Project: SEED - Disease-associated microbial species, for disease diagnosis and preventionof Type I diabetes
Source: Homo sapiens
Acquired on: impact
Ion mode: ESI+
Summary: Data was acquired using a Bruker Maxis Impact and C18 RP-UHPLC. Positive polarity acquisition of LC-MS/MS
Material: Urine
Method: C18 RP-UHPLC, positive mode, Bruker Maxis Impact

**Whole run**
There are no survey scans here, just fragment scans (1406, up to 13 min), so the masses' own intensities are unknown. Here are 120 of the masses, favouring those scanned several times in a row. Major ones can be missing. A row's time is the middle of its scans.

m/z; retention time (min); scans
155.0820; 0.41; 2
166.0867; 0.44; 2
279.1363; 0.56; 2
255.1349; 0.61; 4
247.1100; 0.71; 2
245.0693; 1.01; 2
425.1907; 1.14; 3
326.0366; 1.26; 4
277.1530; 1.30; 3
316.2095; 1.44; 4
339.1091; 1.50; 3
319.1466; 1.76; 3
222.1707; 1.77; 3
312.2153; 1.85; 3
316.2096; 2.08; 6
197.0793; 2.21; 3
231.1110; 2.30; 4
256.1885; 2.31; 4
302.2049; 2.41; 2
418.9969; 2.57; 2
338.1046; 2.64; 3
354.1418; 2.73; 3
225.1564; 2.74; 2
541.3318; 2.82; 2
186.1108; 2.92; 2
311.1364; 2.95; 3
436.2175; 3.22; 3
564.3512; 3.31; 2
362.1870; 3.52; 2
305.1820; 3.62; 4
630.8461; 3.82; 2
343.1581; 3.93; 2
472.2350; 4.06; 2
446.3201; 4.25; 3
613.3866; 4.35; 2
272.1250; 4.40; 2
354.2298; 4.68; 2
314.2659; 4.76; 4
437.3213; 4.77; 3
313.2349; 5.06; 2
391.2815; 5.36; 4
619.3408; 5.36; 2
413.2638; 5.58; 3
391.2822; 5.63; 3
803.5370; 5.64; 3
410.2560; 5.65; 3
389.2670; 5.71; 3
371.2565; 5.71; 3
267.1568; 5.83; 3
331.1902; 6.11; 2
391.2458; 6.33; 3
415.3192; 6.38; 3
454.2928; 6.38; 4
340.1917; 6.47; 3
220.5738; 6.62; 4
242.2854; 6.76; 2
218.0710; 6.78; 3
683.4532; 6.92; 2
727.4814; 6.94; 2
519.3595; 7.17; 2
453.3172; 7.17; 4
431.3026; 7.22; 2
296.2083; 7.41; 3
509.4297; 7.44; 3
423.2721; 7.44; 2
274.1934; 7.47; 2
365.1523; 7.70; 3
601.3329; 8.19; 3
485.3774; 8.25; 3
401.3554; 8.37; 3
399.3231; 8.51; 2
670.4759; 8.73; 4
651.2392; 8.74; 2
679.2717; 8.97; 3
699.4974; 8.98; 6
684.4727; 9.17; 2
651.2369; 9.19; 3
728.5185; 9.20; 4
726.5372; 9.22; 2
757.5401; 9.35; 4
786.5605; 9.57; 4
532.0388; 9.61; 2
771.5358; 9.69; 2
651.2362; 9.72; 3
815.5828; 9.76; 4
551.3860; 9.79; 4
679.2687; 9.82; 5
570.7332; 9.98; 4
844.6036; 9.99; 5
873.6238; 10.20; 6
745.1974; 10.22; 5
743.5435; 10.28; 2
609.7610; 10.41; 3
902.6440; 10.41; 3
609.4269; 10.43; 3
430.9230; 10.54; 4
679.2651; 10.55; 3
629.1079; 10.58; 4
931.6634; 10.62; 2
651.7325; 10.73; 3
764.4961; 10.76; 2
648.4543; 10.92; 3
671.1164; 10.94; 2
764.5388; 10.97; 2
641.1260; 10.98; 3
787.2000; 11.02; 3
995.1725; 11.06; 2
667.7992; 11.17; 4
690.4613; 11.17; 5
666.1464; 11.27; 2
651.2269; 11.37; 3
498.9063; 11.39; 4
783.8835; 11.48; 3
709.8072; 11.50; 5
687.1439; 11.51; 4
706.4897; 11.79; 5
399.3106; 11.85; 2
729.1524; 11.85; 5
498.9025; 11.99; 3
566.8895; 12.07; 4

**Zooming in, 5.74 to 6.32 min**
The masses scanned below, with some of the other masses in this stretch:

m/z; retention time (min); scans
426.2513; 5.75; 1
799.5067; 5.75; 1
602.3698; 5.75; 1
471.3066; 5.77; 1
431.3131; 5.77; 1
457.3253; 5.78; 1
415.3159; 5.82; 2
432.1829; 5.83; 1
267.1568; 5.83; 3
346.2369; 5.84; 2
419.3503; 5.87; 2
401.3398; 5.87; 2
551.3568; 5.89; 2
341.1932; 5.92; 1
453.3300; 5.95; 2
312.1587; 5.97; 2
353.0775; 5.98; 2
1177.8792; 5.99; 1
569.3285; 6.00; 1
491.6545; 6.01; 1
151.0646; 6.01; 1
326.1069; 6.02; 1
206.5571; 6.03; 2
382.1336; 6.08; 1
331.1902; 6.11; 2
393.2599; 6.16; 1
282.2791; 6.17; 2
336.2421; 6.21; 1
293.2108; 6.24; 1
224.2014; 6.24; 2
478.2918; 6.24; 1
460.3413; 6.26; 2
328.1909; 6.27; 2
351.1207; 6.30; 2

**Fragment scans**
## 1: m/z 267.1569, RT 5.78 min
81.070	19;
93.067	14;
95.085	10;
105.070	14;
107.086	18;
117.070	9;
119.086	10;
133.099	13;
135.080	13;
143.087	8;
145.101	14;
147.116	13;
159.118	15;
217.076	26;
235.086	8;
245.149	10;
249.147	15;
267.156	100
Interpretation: C15H23O4+; most likely C15H22O4 as [M+H]+. No structure assigned.

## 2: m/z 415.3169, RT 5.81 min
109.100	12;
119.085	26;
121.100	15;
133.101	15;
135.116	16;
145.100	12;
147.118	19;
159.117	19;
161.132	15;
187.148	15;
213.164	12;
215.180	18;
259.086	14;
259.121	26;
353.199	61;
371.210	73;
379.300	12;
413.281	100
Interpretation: Tentative composition C27H43O3+.

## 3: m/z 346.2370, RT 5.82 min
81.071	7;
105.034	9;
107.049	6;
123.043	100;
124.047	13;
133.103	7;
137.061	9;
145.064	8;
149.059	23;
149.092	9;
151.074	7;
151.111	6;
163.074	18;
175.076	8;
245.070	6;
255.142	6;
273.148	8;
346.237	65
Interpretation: Tentative composition C21H32NO3+. (p = 0.76).
Peaks:
  81.071 C6H9+
  105.034 C7H5O+
  107.049 C7H7O+
  123.043 C7H7O2+
  137.061 C8H9O2+
  145.064 C10H9O+
  149.059 C9H9O2+ (loss of C12H23NO)
  151.074 C9H11O2+ (loss of C12H21NO)
  151.111 C10H15O+ (loss of C11H17NO2)
  163.074 C10H11O2+ (loss of C11H21NO)
  175.076 C11H11O2+ (loss of C10H21NO)
  273.148 C17H21O3+ (loss of C4H11N)
  346.237 precursor

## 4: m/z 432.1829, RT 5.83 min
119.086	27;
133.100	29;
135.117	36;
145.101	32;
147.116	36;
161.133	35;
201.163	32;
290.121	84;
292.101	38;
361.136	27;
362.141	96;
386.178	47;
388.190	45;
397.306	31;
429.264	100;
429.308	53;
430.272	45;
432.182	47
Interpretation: Neutral losses: CH2O2 to 386.178. By mass alone: 135.117 C10H15+.

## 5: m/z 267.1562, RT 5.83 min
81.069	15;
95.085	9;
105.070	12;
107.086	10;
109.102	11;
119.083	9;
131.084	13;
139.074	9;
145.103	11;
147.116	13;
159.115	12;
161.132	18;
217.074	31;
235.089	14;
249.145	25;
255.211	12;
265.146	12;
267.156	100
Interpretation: Tentative composition C15H23O4+.

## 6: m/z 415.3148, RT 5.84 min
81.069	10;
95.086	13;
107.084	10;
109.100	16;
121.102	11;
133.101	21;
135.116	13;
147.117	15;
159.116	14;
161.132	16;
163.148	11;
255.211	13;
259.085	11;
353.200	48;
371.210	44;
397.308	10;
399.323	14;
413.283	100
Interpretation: Tentative composition C27H43O3+. This scan alone may not settle the call.

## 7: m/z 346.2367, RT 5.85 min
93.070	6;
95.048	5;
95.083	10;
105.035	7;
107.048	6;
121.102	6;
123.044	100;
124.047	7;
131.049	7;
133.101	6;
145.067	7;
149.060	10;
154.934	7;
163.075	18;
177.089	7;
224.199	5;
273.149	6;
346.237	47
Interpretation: Composition C21H32NO3+; not identified further. (p = 0.99).
Peaks:
  93.070 C7H9+
  95.048 C6H7O+
  105.035 C7H5O+
  107.048 C7H7O+
  121.102 C9H13+
  123.044 C7H7O2+
  131.049 C9H7O+
  133.101 C10H13+
  149.060 C9H9O2+ (loss of C12H23NO)
  163.075 C10H11O2+ (loss of C11H21NO)
  177.089 C11H13O2+ (loss of C10H19NO)
  224.199 C14H26NO+ (loss of C7H6O2)
  273.149 C17H21O3+ (loss of C4H11N)
  346.237 precursor

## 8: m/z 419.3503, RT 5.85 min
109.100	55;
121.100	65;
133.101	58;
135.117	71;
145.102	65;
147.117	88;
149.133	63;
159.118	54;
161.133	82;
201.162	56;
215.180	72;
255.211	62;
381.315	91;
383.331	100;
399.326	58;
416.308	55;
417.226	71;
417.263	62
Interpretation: Composition C27H47O3+; not identified further. (p = 0.98).
Structure candidates for C27H46O3 [M+H]+, most likely first:
  16alpha,27-dihydroxycholesterol, CC(CO)CCCC(C)C1C(O)CC2C3CC=C4CC(O)CCC4(C)C3CCC21C (6%)
  24S,25-dihydroxycholesterol, CC(CCC(O)C(C)(C)O)C1CCC2C3CC=C4CC(O)CCC4(C)C3CCC12C (4%)
  24,26-dihydroxycholesterol, CC(CO)C(O)CCC(C)C1CCC2C3CC=C4CC(O)CCC4(C)C3CCC12C (3%)
  7alpha,25-dihydroxycholesterol, CC(CCCC(C)(C)O)C1CCC2C3C(O)C=C4CC(O)CCC4(C)C3CCC12C (3%)
  something else (84%)
Peaks:
  109.100 C8H13+
  121.100 C9H13+
  133.101 C10H13+
  135.117 C10H15+
  145.102 C11H13+
  147.117 C11H15+
  149.133 C11H17+
  159.118 C12H15+
  161.133 C12H17+
  201.162 C15H21+
  215.180 C16H23+
  383.331 C27H43O+ (loss of 2 H2O)

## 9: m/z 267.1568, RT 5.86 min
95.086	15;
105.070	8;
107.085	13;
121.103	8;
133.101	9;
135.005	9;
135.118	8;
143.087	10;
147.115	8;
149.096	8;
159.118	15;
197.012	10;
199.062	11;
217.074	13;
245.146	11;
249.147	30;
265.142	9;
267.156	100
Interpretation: C15H23O4+; most likely C15H22O4 as [M+H]+. No structure assigned.

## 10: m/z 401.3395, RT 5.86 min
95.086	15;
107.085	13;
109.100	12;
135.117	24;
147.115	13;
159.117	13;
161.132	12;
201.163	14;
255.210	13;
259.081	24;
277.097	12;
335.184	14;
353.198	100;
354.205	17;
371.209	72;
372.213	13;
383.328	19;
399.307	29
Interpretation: Composition C27H45O2+; not identified further. This ion alone may not settle the call. Much of the strong signal is not assigned to this ion.

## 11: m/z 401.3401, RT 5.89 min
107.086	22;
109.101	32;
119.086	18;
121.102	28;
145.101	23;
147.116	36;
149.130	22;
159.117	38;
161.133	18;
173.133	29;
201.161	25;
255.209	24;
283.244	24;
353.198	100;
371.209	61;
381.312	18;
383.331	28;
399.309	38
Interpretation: Composition C27H45O2+; not identified further. This ion alone may not settle the call. (p = 0.95).
Peaks:
  107.086 C8H11+
  109.101 C8H13+
  119.086 C9H11+
  121.102 C9H13+
  145.101 C11H13+
  147.116 C11H15+
  149.130 C11H17+
  159.117 C12H15+
  161.133 C12H17+
  173.133 C13H17+
  201.161 C15H21+
  255.209 C19H27+ (loss of C8H18O2)
  283.244 C21H31+ (loss of C6H14O2)
  383.331 C27H43O+ (loss of H2O)

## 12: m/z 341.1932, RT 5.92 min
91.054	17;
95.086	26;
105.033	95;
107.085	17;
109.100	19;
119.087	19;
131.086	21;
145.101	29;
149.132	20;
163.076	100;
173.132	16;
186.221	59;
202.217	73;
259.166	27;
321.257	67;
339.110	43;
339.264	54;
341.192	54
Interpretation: By mass alone: 95.086 C7H11+.

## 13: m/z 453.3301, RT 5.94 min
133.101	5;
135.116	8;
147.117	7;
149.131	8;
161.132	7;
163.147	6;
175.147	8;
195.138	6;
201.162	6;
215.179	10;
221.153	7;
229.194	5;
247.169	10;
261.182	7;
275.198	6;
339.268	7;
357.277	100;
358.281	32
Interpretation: Tentative formulas, best first: C25H45N2O5+, score 0.21.

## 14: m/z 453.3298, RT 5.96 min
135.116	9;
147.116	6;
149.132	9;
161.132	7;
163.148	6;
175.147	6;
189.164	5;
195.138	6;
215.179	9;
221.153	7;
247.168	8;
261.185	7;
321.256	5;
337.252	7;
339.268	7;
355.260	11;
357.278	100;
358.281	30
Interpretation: Tentative formulas, best first: C25H45N2O5+, score 0.20.

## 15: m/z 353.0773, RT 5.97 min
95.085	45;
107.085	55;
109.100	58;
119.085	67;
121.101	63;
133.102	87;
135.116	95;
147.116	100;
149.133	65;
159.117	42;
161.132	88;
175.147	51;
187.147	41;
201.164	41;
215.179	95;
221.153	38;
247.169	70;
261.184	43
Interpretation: Tentative composition C18H18KO5+. This scan alone may not settle the call.

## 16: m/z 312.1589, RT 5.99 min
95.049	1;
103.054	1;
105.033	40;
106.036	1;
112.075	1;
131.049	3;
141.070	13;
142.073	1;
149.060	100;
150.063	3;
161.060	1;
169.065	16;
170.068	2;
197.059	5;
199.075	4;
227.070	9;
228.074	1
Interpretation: Composition C19H22NO3+; not identified further. (p = 1.00). Class: Benzodioxoles.
Peaks:
  105.033 C7H5O+
  141.070 C11H9+ (loss of C8H13NO3)
  149.060 C9H9O2+ (loss of C10H13NO)
  169.065 C12H9O+ (loss of C7H13NO2)
  197.059 C13H9O2+ (loss of C6H13NO)
  227.070 C14H11O3+ (loss of C5H11N)

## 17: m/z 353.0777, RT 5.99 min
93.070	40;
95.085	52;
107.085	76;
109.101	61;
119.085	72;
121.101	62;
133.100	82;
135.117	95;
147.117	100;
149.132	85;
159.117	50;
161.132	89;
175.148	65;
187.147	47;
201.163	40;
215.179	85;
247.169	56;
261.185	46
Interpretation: Tentative composition C18H18KO5+. This scan alone may not settle the call.

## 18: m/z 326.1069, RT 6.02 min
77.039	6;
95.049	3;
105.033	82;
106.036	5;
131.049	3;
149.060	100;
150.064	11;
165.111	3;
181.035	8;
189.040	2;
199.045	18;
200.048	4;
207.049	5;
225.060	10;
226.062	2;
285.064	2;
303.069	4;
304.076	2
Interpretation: No confident match or formula.

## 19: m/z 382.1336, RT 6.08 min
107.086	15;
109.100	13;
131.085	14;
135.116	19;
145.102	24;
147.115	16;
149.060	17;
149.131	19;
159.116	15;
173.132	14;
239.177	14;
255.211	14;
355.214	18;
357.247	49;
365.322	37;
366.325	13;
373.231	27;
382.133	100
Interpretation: By mass alone: 107.086 C8H11+.

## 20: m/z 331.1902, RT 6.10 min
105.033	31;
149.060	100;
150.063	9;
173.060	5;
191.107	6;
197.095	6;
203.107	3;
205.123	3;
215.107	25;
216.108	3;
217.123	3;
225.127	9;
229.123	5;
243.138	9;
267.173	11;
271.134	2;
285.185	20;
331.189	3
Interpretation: Tentative composition C20H27O4+. (p = 0.80).
Peaks:
  105.033 C7H5O+
  149.060 C9H9O2+ (loss of C11H18O2)
  173.060 C11H9O2+ (loss of C9H18O2)
  191.107 C12H15O2+ (loss of C8H12O2)
  197.095 C14H13O+ (loss of C6H14O3)
  215.107 C14H15O2+ (loss of C6H12O2)
  225.127 C16H17O+ (loss of C4H10O3)
  229.123 C15H17O2+ (loss of C5H10O2)
  243.138 C16H19O2+ (loss of C4H8O2)
  267.173 C19H23O+ (loss of CH2O2 + H2O)
  285.185 C19H25O2+ (loss of CH2O2)
  331.189 precursor

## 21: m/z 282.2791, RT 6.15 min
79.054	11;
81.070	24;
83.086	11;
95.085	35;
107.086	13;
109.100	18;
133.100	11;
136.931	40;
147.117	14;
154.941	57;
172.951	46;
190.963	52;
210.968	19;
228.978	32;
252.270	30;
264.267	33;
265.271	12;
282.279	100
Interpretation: Composition C18H36NO+; not identified further.

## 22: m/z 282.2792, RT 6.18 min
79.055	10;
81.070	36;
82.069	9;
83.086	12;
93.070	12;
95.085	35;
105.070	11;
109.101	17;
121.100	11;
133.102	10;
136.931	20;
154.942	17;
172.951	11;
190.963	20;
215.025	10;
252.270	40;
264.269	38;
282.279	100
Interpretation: Composition C18H36NO+; not identified further. (p = 0.99).
Peaks:
  79.055 C6H7+
  81.070 C6H9+
  83.086 C6H11+ (loss of C12H25NO)
  93.070 C7H9+
  95.085 C7H11+ (loss of C11H25NO)
  105.070 C8H9+
  109.101 C8H13+ (loss of C10H23NO)
  121.100 C9H13+
  133.102 C10H13+
  252.270 C17H34N+ (loss of CH2O)
  264.269 C18H34N+ (loss of H2O)
  282.279 precursor

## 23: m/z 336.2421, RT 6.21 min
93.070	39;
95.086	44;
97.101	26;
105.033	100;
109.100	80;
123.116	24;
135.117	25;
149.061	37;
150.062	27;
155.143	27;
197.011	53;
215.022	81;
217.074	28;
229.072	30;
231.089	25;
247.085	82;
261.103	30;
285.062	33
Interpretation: Probably not a sample metabolite as such: calcium adduct ion, CaC15H38NO4+. (p = 0.54)

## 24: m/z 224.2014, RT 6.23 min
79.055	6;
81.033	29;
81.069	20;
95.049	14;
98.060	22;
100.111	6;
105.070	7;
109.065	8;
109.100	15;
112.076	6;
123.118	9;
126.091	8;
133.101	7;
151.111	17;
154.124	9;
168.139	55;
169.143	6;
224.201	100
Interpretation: Likely the lipid FA 10:2 amide of isobutylamine (C14H25NO, [M+H]+). (p = 0.77).
Peaks:
  79.055 C6H7+ (loss of C8H19NO)
  81.033 C5H5O+ (loss of C9H21N)
  81.069 C6H9+ (loss of C8H17NO)
  95.049 C6H7O+ (loss of C8H19N)
  98.060 C5H8NO+ (loss of C9H18)
  100.111 C6H14N+ (loss of C8H12O)
  105.070 C8H9+
  109.065 C7H9O+ (loss of C7H17N)
  109.100 C8H13+ (loss of C6H13NO)
  112.076 C6H10NO+ (loss of C8H16)
  123.118 C9H15+ (loss of C5H11NO)
  126.091 C7H12NO+ (loss of C7H14)
  151.111 C10H15O+ (loss of C4H11N)
  154.124 C9H16NO+ (loss of C5H10)
  168.139 C10H18NO+ (loss of C4H8)
  224.201 precursor

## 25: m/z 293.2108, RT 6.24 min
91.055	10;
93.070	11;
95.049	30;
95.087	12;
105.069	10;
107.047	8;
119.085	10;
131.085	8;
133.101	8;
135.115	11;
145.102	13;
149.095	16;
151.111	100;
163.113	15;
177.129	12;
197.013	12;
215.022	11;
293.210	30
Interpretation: Composition C18H29O3+; not identified further. (p = 0.99).
Peaks:
  91.055 C7H7+
  93.070 C7H9+
  95.049 C6H7O+ (loss of C12H22O2)
  95.087 C7H11+ (loss of C11H18O3)
  105.069 C8H9+ (loss of C10H20O3)
  119.085 C9H11+ (loss of C9H18O3)
  131.085 C10H11+ (loss of C8H18O3)
  133.101 C10H13+ (loss of C8H16O3)
  135.115 C10H15+ (loss of C8H14O3)
  145.102 C11H13+ (loss of C7H16O3)
  149.095 C10H13O+ (loss of C8H16O2)
  151.111 C10H15O+ (loss of C8H14O2)
  163.113 C11H15O+ (loss of C7H14O2)
  177.129 C12H17O+ (loss of C6H12O2)
  293.210 precursor

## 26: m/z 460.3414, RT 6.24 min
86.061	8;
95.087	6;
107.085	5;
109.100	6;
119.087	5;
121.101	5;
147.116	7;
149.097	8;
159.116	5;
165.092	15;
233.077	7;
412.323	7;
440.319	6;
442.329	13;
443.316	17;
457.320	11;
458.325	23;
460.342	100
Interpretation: Neutral losses: NH3 to 443.316, H2O to 442.329. Tentative formulas, best first: C28H46NO4+, score 0.75; C25H50NO4S+, score 0.25. If C28H46NO4+: peaks explained: 443.316 C28H43O4+, 442.329 C28H44NO3+, 412.323 C27H42NO2+, 165.092 C10H13O2+, 159.116 C12H15+, 149.097 C10H13O+, 147.116 C11H15+, 121.101 C9H13+, 119.087 C9H11+, 109.100 C8H13+, 107.085 C8H11+, 86.061 C4H8NO+.

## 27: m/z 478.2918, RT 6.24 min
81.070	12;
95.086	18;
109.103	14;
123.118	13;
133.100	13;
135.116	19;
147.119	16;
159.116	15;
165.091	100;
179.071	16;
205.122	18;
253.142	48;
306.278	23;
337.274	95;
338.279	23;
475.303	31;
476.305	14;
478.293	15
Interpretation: Fragments are those of a lysophosphatidylethanolamine. Mass fits LPE 18:2, C23H44NO7P, as [M+H]+.
Peaks:
  81.070 C6H9+
  95.086 C7H11+
  109.103 C8H13+
  123.118 C9H15+
  133.100 C10H13+
  135.116 C10H15+
  159.116 C12H15+
  165.091 C10H13O2+
  179.071 C10H11O3+
  205.122 C13H17O2+
  253.142 C14H21O4+
  306.278 C20H36NO+ (loss of C3H9O6P)
  337.274 C21H37O3+ (loss of C2H8NO4P)
  478.293 precursor

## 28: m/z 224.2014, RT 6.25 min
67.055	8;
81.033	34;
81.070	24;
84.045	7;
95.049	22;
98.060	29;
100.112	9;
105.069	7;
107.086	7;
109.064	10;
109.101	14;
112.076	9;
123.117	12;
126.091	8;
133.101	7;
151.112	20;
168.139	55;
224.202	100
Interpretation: Likely the lipid FA 10:2 amide of isobutylamine (C14H25NO, [M+H]+). (p = 0.77).
Peaks:
  67.055 C5H7+ (loss of C9H19NO)
  81.033 C5H5O+ (loss of C9H21N)
  81.070 C6H9+ (loss of C8H17NO)
  84.045 C4H6NO+ (loss of C10H20)
  95.049 C6H7O+ (loss of C8H19N)
  98.060 C5H8NO+ (loss of C9H18)
  100.112 C6H14N+ (loss of C8H12O)
  105.069 C8H9+
  107.086 C8H11+ (loss of C6H15NO)
  109.064 C7H9O+ (loss of C7H17N)
  109.101 C8H13+ (loss of C6H13NO)
  112.076 C6H10NO+ (loss of C8H16)
  123.117 C9H15+ (loss of C5H11NO)
  126.091 C7H12NO+ (loss of C7H14)
  151.112 C10H15O+ (loss of C4H11N)
  168.139 C10H18NO+ (loss of C4H8)
  224.202 precursor

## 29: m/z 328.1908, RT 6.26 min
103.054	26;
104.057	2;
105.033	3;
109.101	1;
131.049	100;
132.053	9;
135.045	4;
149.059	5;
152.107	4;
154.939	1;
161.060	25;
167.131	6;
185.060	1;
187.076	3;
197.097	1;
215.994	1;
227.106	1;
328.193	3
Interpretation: Composition C20H26NO3+; not identified further. (p = 1.00).
Peaks:
  103.054 C8H7+
  131.049 C9H7O+ (loss of C11H19NO2)
  149.059 C9H9O2+ (loss of C11H17NO)
  152.107 C9H14NO+ (loss of C11H12O2)
  161.060 C10H9O2+ (loss of C10H17NO)
  328.193 precursor

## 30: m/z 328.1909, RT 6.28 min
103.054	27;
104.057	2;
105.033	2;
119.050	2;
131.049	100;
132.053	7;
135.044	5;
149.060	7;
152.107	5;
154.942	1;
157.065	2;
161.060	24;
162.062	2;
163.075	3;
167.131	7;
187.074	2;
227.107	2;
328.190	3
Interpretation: Composition C20H26NO3+; not identified further. (p = 1.00). Class: Benzodioxoles.
Peaks:
  103.054 C8H7+
  131.049 C9H7O+ (loss of C11H19NO2)
  135.044 C8H7O2+ (loss of C12H19NO)
  149.060 C9H9O2+ (loss of C11H17NO)
  152.107 C9H14NO+ (loss of C11H12O2)
  161.060 C10H9O2+ (loss of C10H17NO)
  328.190 precursor

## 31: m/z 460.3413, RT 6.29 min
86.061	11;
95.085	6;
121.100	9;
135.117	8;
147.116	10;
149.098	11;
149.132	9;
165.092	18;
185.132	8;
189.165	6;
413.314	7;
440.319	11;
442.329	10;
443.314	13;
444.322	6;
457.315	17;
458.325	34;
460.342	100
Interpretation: Neutral losses: NH3 to 443.314, H2O to 442.329. Tentative formulas, best first: C28H46NO4+, score 0.64. If C28H46NO4+: fragments: 443.314 C28H43O4+, 442.329 C28H44NO3+, 189.165 C14H21+, 185.132 C14H17+, 165.092 C10H13O2+, 149.132 C11H17+, 147.116 C11H15+, 135.117 C10H15+, 121.100 C9H13+, 95.085 C7H11+, 86.061 C4H8NO+.

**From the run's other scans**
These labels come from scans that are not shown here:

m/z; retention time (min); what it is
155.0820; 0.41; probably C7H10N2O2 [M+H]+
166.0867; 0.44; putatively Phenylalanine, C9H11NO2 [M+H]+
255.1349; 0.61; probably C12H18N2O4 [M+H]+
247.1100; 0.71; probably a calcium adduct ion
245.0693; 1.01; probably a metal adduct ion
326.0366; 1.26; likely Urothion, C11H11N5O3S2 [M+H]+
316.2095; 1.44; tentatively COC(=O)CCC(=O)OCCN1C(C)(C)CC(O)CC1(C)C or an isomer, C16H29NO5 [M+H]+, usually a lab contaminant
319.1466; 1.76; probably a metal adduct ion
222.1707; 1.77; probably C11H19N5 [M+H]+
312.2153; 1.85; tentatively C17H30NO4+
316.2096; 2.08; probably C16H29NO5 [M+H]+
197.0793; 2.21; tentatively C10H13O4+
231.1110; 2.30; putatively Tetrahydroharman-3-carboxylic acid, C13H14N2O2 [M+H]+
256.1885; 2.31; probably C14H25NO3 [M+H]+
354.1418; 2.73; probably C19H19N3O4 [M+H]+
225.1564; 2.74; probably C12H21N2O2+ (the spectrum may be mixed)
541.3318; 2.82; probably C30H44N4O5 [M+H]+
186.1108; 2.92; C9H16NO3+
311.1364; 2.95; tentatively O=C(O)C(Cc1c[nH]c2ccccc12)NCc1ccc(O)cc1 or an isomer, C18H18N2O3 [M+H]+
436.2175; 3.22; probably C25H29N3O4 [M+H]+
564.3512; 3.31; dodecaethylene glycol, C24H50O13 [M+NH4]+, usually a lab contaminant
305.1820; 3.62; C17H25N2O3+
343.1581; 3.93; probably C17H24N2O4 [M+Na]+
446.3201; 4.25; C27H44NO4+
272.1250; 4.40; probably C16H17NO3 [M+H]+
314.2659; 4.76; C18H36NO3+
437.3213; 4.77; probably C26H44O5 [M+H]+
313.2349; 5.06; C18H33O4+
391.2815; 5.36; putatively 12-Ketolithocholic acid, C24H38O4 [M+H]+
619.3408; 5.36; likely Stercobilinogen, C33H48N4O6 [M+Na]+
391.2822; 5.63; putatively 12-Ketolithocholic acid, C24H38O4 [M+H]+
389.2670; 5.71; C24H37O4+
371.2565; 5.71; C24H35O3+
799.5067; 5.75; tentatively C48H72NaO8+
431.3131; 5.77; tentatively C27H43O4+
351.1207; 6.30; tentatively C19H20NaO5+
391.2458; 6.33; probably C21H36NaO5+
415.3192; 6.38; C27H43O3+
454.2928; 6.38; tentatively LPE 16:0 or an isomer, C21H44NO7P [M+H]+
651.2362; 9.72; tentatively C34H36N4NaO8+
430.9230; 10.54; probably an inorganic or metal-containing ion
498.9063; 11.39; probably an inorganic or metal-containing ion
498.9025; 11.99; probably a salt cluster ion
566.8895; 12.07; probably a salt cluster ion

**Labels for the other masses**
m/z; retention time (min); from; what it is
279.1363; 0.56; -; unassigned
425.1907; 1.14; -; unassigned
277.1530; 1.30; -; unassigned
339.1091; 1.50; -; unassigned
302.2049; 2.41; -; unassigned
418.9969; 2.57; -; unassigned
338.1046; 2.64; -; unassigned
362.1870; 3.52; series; probably an ethoxylated polymer, in a series with steps of C2H4O
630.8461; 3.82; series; probably an ethoxylated polymer, in a series with steps of C2H4O
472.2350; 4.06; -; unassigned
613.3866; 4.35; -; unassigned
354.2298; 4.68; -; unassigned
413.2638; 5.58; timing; probably [M+Na]+ of the molecule that gives 391.2822 (putatively 12-Ketolithocholic acid)
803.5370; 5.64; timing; probably [2M+Na]+ of the molecule that gives 391.2822 (putatively 12-Ketolithocholic acid)
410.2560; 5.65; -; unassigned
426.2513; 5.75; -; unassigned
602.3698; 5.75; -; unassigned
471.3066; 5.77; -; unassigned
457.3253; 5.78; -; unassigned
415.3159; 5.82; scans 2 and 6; tentatively C27H43O3+
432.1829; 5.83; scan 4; unassigned
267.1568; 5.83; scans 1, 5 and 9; probably C15H22O4 [M+H]+
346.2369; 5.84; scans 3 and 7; tentatively C21H32NO3+
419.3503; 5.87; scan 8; C27H47O3+
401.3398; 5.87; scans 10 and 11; probably C27H45O2+ (the spectrum may be mixed)
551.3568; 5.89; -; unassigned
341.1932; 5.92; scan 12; unassigned
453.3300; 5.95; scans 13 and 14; unassigned
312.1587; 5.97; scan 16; C19H22NO3+
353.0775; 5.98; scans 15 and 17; tentatively C18H18KO5+
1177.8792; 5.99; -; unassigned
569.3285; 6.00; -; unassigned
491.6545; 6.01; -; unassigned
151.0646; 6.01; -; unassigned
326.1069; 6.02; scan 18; unassigned
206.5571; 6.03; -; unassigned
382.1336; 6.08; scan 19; unassigned
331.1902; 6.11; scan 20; tentatively C20H27O4+
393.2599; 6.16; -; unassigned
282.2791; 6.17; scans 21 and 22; probably C18H36NO+
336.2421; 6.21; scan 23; probably a calcium adduct ion
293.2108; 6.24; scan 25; C18H29O3+
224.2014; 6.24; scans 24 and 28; likely FA 10:2 amide of isobutylamine, C14H25NO [M+H]+
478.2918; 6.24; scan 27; LPE 18:2, C23H44NO7P [M+H]+
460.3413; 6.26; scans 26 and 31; unassigned
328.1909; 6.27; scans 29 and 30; C20H26NO3+
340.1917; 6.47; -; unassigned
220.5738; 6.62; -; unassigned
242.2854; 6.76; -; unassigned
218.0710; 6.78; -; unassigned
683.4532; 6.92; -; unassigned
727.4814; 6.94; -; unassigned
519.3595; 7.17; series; probably an ethoxylated polymer, in a series with steps of C2H4O
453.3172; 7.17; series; probably an ethoxylated polymer, in a series with steps of C2H4O
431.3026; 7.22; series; probably an ethoxylated polymer, in a series with steps of C2H4O
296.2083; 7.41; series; probably an ethoxylated polymer, in a series with steps of C2H4O
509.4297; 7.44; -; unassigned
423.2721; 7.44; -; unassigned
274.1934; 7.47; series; probably an ethoxylated polymer, in a series with steps of C2H4O
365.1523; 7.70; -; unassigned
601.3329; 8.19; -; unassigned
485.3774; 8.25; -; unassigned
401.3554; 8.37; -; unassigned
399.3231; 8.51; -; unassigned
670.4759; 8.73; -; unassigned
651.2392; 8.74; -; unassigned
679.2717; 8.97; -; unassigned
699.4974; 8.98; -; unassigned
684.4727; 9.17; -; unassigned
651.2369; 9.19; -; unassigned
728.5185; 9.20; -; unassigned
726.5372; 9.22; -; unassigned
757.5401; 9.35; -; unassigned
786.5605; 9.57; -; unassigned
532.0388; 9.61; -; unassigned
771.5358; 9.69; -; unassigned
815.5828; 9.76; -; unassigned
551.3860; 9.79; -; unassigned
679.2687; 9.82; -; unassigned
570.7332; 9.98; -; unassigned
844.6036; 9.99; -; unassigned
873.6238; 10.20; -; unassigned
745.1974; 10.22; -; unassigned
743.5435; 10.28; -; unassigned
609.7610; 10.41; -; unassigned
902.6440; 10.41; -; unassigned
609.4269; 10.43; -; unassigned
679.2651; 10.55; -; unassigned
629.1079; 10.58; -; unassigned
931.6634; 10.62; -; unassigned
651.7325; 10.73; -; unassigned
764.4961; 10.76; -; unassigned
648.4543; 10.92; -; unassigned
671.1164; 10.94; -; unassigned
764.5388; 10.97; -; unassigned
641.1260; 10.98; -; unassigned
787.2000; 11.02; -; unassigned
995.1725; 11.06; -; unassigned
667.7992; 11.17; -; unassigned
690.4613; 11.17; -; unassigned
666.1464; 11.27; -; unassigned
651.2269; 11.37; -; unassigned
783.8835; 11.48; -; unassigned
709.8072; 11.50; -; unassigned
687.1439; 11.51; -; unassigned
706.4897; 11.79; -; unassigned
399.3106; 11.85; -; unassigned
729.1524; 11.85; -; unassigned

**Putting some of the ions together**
- At 5.63 min, 3 masses probably come from one molecule, putatively 12-Ketolithocholic acid (C24H38O4): 391.2822 [M+H]+, 413.2638 [M+Na]+ and 803.5370 [2M+Na]+.